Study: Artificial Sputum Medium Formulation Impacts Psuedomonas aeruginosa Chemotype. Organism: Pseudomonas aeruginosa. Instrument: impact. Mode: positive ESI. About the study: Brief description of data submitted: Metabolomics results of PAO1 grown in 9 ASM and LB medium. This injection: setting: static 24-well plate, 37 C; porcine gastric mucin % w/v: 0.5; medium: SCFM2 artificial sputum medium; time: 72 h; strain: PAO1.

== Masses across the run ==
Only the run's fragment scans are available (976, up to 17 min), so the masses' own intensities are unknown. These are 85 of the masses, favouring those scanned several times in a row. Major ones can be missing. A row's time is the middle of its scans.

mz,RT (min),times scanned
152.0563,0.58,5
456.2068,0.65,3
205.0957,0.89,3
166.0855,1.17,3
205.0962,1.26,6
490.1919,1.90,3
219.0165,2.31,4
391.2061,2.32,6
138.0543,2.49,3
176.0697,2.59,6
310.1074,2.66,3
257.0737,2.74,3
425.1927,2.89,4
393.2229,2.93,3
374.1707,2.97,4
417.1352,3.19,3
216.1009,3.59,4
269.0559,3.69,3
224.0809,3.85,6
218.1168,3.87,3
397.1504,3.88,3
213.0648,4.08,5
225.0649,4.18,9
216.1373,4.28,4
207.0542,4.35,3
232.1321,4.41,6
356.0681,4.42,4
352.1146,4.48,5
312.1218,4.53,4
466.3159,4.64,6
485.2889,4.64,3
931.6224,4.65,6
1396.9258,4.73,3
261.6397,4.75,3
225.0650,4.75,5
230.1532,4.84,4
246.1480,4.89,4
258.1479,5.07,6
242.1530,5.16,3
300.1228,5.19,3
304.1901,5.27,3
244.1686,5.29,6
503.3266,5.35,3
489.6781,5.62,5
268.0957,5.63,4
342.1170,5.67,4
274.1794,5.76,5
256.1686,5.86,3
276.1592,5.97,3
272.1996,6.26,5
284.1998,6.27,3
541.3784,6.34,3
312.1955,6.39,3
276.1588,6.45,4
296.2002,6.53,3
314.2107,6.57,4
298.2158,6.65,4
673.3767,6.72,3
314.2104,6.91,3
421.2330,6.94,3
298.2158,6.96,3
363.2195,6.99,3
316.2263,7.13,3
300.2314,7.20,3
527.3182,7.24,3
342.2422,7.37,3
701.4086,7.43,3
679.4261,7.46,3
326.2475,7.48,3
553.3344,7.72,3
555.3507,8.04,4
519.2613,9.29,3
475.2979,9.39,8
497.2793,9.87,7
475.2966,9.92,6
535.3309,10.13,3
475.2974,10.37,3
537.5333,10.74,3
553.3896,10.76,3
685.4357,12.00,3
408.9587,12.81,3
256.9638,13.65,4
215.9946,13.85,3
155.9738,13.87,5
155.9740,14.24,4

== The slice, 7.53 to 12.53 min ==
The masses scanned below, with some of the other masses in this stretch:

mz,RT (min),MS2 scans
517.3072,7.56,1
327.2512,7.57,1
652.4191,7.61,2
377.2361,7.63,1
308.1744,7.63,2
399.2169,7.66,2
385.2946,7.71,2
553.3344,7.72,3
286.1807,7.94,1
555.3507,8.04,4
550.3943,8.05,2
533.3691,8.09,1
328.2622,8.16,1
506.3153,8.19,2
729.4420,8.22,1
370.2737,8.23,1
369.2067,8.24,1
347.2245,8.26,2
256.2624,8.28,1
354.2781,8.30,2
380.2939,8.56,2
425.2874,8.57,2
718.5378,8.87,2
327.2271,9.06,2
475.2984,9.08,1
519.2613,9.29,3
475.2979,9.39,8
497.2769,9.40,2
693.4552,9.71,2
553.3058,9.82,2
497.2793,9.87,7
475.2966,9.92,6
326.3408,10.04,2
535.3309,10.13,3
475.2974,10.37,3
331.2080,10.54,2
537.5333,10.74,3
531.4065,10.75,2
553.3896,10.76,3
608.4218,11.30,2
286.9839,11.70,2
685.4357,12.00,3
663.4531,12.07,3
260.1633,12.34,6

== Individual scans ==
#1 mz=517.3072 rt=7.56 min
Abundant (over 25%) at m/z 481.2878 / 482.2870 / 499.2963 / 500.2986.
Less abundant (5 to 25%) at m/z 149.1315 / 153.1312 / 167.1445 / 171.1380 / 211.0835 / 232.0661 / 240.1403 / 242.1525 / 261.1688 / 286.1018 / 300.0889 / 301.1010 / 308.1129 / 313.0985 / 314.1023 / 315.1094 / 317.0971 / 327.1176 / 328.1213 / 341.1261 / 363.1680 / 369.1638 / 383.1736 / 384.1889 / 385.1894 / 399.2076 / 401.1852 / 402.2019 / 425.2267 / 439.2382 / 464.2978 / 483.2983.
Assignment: Neutral losses: H2O to 499.2963, 2 H2O to 481.2878. Low-mass fragments fit 171.1380 C10H19O2+, 149.1315 C11H17+.

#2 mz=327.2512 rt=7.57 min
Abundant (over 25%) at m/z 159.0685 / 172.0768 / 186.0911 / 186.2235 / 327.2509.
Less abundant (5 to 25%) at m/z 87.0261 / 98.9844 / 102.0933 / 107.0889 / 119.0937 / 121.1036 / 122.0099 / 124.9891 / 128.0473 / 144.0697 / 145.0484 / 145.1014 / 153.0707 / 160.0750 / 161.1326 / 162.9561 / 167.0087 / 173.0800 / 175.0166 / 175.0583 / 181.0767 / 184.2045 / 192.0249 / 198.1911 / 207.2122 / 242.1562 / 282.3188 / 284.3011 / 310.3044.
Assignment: Best ion formula, uncertain: C19H35O4+. The call may need more than this one scan.

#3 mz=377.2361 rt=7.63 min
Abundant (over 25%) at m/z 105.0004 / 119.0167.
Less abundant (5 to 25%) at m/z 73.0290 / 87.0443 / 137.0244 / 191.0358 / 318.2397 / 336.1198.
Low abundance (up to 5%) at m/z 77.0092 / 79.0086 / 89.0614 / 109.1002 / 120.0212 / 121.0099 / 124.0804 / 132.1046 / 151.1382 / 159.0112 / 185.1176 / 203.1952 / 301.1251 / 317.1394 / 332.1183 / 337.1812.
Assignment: Best ion formula, uncertain: C19H37O5S+. A better scan would help confirm this.

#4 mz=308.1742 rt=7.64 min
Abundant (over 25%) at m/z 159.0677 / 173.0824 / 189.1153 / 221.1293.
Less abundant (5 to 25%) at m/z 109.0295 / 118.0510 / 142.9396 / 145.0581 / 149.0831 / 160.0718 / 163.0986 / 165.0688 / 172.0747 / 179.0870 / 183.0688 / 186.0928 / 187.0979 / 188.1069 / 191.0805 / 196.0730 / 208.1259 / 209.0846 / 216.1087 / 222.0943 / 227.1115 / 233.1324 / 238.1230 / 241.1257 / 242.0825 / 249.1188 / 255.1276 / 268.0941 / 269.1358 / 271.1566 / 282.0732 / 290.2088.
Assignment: Best ion formula, uncertain: C19H22N3O+. A better scan would help confirm this. Confidence 0.71.
Ranked candidates for C19H21N3O [M+H]+: Cc1ccc(N=NC=C2N(C)c3c(O)cccc3C2(C)C)cc1 (in silico) 0.07 | C#Cc1cc(CC)c(O)c(N(C)Cn2[nH]c3cc(C)ccc32)c1 0.06 | not listed 0.87
Peaks: 159.0677 = C10H9NO+• | 163.0986 = C10H13NO+• | 165.0688 = C13H9+ loss of C6H13N3O | 172.0747 = C11H10NO+ loss of C8H12N2 | 173.0824 = C11H11NO+• | 188.1069 = C12H14NO+ loss of C7H8N2 | 233.1324 = C18H17+ loss of CH5N3O

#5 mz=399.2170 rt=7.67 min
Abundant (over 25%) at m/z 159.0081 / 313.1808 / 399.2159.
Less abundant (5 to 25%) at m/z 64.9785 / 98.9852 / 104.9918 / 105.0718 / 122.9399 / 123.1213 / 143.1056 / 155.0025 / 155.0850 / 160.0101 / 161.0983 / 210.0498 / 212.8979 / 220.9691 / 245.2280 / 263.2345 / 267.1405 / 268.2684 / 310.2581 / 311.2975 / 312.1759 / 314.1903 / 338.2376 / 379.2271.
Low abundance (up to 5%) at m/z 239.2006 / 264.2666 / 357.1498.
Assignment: Best ion formula, uncertain: C24H31O5+. A better scan would help confirm this.

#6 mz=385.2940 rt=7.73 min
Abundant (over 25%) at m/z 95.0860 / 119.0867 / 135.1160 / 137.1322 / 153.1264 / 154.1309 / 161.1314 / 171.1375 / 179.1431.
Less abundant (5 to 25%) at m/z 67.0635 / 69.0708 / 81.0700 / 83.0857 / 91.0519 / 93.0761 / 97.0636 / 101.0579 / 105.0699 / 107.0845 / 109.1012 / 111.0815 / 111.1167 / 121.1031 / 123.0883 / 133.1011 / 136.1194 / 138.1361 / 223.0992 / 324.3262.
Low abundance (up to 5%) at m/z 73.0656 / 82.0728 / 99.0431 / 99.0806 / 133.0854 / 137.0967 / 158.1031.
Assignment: Best ion formula, uncertain: C22H41O5+. Confidence 0.72.
Peaks: 81.0700 = C6H9+ | 83.0857 = C6H11+ | 95.0860 = C7H11+ | 97.0636 = C6H9O+ | 99.0431 = C5H7O2+ | 99.0806 = C6H11O+ | 105.0699 = C8H9+ | 107.0845 = C8H11+ | 109.1012 = C8H13+ | 111.1167 = C8H15+ | 133.1011 = C10H13+ | 135.1160 = C10H15+ | 137.1322 = C10H17+ | 153.1264 = C10H17O+ | 161.1314 = C12H17+ | 171.1375 = C10H19O2+ | 179.1431 = C12H19O+

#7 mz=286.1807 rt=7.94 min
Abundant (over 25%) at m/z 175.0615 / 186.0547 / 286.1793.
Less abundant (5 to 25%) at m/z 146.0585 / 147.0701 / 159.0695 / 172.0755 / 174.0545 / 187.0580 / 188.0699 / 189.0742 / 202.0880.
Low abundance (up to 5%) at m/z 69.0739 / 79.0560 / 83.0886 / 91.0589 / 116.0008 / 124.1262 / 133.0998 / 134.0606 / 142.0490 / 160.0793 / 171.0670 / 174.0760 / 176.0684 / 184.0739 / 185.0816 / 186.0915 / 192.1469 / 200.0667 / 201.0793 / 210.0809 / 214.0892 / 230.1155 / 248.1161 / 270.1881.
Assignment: Reads as calcium adduct ion (CaC15H29NNa+). Confidence 0.79.

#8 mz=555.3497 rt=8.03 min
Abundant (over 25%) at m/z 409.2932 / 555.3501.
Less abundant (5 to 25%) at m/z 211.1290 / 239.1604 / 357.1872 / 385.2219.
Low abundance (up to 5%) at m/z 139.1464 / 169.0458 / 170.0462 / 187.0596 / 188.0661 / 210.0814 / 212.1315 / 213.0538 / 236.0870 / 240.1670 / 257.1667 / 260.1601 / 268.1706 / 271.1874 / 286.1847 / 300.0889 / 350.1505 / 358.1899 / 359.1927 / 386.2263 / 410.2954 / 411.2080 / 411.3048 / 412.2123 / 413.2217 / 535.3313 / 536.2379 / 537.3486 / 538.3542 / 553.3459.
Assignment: Tentatively CCCCCCCCCC(CC(=O)O)OC(=O)CC(CCCCCCC)OC1OC(C)C(O)C(O)C1O or a related isomer (C28H52O9, [M+Na]+). Confidence 0.52. Likely class: Fatty Acyls.
Ranked candidates for C28H52O9 [M+Na]+: CCCCCCCCCC(CC(=O)O)OC(=O)CC(CCCCCCC)OC1OC(C)C(O)C(O)C1O 0.40 | CCCCCCCCCC(CC(=O)OC(CCCCCCC)CC(=O)O)OC1OC(C)C(O)C(O)C1O 0.15 | not listed 0.45
Peaks: 169.0458 = C6H10NaO4+ | 187.0596 = C8H11O5+ | 211.1290 = C10H20NaO3+ | 239.1604 = C12H24NaO3+ | 357.1872 = C16H30NaO7+ loss of C12H22O2 | 385.2219 = C20H33O7+ | 409.2932 = C24H41O5+

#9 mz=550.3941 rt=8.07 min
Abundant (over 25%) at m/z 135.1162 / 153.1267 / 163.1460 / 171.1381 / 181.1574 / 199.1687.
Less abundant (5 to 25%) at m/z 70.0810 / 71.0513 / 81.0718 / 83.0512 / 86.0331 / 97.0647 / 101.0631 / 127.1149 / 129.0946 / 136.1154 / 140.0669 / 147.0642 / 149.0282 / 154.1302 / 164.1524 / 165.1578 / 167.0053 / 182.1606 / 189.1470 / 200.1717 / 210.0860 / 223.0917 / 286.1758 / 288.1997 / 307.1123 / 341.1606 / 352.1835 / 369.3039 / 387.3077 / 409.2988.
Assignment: Elutes with scan 8, and together they fit one molecule, C28H52O9, as [M+Na]+ there and [M+NH4]+ here. The ion is then C28H56NO9+.
Peaks: 97.0647 = C6H9O+ | 135.1162 = C10H15+ | 147.0642 = C6H11O4+ | 153.1267 = C10H17O+ | 171.1381 = C10H19O2+ | 181.1574 = C12H21O+ | 189.1470 = C10H21O3+ | 199.1687 = C12H23O2+ | 387.3077 = C22H43O5+ loss of C6H13NO4

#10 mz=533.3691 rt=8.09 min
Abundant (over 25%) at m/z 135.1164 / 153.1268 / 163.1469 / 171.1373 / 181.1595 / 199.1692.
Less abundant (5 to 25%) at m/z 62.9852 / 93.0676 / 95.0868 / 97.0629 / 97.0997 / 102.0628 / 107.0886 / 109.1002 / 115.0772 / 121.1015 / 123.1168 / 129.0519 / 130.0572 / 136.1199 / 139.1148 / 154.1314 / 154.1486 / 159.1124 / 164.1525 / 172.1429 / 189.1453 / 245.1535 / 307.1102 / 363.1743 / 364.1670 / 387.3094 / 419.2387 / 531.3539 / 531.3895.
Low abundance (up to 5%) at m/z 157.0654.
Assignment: Appears at about the same time as scan 8, and the two masses fit one molecule, C28H52O9, as [M+Na]+ there and [M+H]+ here. From this scan alone: Tentatively CCCCCCCCCC(CC(=O)OC(CCCCCCC)CC(=O)O)OC1OC(C)C(O)C(O)C1O or a related isomer (C28H52O9, [M+H]+). Confidence 0.52. Likely class: Fatty Acyls.
Ranked candidates for C28H52O9 [M+H]+: CCCCCCCCCC(CC(=O)OC(CCCCCCC)CC(=O)O)OC1OC(C)C(O)C(O)C1O 0.26 | CCCCCCCCCC(CC(=O)O)OC(=O)CC(CCCCCCC)OC1OC(C)C(O)C(O)C1O 0.18 | not listed 0.56
Peaks: 109.1002 = C8H13+ | 121.1015 = C9H13+ | 123.1168 = C9H15+ | 135.1164 = C10H15+ | 153.1268 = C10H17O+ | 163.1469 = C12H19+ | 171.1373 = C10H19O2+ | 199.1692 = C12H23O2+ | 245.1535 = C16H21O2+ | 387.3094 = C22H43O5+ loss of C6H10O4

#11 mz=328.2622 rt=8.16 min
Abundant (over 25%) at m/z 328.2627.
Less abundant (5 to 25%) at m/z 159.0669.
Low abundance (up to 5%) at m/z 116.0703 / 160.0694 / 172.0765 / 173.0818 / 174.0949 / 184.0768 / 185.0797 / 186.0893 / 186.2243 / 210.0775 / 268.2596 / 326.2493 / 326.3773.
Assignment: Best ion formula, uncertain: C22H34NO+. A better scan would help confirm this.

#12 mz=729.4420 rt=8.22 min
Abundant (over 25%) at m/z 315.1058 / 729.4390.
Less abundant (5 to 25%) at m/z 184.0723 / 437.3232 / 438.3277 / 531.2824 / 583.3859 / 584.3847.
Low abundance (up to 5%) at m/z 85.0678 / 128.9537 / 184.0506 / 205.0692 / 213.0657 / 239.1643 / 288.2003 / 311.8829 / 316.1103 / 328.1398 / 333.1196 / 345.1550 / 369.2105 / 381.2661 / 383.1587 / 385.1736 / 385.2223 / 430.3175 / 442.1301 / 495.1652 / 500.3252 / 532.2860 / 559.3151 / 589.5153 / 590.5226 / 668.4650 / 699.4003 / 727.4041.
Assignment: Neutral losses: C6H10O4 to 583.3859.

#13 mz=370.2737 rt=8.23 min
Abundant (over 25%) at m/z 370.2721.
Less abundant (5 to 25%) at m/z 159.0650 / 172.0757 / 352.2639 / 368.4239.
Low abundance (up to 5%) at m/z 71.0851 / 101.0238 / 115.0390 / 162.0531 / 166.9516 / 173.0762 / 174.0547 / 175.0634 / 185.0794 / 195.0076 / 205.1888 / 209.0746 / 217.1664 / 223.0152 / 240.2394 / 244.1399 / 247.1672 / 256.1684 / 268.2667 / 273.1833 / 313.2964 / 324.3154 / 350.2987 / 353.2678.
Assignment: Best ion formula, uncertain: C24H36NO2+. A better scan would help confirm this.

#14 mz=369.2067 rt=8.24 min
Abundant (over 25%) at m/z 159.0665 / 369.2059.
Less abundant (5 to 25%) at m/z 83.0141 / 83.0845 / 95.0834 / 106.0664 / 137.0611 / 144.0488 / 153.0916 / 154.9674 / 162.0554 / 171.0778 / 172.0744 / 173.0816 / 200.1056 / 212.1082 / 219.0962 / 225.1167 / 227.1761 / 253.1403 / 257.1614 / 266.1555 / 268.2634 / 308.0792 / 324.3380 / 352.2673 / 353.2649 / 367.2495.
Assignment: Best ion formula, uncertain: C18H34NaO4S+. Another ion of the same compound would help confirm this.

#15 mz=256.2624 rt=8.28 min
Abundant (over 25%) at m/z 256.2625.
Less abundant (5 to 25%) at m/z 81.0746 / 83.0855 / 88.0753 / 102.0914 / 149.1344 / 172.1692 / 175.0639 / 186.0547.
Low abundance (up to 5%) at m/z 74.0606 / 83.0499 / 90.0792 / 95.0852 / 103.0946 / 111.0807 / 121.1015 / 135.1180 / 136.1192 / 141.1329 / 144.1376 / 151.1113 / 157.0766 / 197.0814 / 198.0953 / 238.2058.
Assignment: C16H34NO+; most likely C16H33NO as [M+H]+. No structure assigned.

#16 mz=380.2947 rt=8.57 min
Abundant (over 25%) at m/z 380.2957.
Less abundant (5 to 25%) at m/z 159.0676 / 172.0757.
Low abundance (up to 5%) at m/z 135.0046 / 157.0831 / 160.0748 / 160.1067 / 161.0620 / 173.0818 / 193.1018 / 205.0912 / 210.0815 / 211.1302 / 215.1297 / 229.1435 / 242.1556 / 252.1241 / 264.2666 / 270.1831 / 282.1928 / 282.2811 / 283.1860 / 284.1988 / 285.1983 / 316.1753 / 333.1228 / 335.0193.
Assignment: Low-mass fragments fit 160.1067 C6H14N3O2+. Formula candidates: C26H38NO+, score 0.21.

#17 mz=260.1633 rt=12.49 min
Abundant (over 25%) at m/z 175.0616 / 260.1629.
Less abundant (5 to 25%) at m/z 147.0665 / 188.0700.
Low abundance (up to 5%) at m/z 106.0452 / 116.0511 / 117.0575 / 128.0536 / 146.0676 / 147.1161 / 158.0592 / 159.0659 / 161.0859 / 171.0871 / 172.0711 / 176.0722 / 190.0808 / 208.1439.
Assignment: Likely 2-heptyl-3-hydroxy-4(1H)-Quinolone, CCCCCCCc1nc2ccccc2c(O)c1O (C16H21NO2, [M+H]+). Confidence 0.78. Likely class: Quinolines and derivatives. A better scan would help confirm this.
Ranked candidates for C16H21NO2 [M+H]+: 2-heptyl-3-hydroxy-4(1H)-Quinolone, CCCCCCCc1nc2ccccc2c(O)c1O 0.78 | not listed 0.22
Peaks: 147.0665 = C9H9NO+• | 147.1161 = C11H15+ loss of C5H7NO2 | 158.0592 = C10H8NO+ loss of C6H14O | 175.0616 = C10H9NO2+• | 188.0700 = C11H10NO2+ from *CCc1nc2ccccc2c(O)c1O | 260.1629 = C16H22NO2+ precursor

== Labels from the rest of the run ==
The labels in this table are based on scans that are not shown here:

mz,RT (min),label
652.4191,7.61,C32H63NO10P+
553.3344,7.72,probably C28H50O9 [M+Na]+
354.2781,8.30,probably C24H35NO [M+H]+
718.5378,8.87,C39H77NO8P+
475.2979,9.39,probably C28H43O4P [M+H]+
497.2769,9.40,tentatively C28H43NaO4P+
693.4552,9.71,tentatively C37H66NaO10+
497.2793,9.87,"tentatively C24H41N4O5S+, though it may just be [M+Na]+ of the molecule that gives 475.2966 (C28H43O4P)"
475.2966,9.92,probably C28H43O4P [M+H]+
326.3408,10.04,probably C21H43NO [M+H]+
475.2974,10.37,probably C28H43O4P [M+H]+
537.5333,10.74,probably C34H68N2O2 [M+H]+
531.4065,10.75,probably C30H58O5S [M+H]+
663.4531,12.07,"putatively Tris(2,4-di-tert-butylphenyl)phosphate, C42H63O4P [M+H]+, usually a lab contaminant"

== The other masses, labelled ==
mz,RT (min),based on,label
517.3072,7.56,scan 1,unassigned
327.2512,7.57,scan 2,tentatively C19H35O4+
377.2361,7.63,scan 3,tentatively C19H37O5S+
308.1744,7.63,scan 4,tentatively C19H22N3O+
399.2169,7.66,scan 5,tentatively C24H31O5+
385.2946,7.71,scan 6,tentatively C22H41O5+
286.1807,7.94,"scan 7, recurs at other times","probably a calcium adduct ion (perhaps background, or a peak's tail)"
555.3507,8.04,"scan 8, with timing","tentatively CCCCCCCCCC(CC(=O)O)OC(=O)CC(CCCCCCC)OC1OC(C)C(O)C(O)C1O or an isomer, C28H52O9 [M+Na]+, though it may just be [M+Na]+ of the molecule that gives 533.3691 (C28H52O9)"
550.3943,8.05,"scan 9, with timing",probably [M+NH4]+ of the molecule that gives 533.3691 (C28H52O9)
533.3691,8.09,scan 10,"tentatively CCCCCCCCCC(CC(=O)OC(CCCCCCC)CC(=O)O)OC1OC(C)C(O)C(O)C1O or an isomer, C28H52O9 [M+H]+"
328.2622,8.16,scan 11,tentatively C22H34NO+
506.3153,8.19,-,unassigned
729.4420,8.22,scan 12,unassigned
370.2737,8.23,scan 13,tentatively C24H36NO2+
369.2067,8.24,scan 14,tentatively C18H34NaO4S+
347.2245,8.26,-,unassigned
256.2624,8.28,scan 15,probably C16H33NO [M+H]+
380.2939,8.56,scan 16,unassigned
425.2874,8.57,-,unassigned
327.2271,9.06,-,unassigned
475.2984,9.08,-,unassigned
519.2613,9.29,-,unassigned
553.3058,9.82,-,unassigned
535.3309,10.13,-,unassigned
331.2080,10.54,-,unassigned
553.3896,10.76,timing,probably [M+Na]+ of the molecule that gives 531.4065 (C30H58O5S)
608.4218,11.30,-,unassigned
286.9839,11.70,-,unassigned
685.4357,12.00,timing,"probably [M+Na]+ of the molecule that gives 663.4531 (putatively Tris(2,4-di-tert-butylphenyl)phosphate), usually a lab contaminant"
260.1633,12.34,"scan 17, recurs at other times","likely 2-heptyl-3-hydroxy-4(1H)-Quinolone, C16H21NO2 [M+H]+ (perhaps background, or a peak's tail)"

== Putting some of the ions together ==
- At 8.09 min, 2 masses probably come from one molecule, tentatively CCCCCCCCCC(CC(=O)OC(CCCCCCC)CC(=O)O)OC1OC(C)C(O)C(O)C1O or an isomer (C28H52O9): 533.3691 [M+H]+ and 550.3943 [M+NH4]+.
- At 10.75 min, 2 masses probably come from one molecule, C30H58O5S: 531.4065 [M+H]+ and 553.3896 [M+Na]+.
- At 12.07 min, 2 masses probably come from one molecule, putatively Tris(2,4-di-tert-butylphenyl)phosphate (C42H63O4P), usually a lab contaminant: 663.4531 [M+H]+ and 685.4357 [M+Na]+.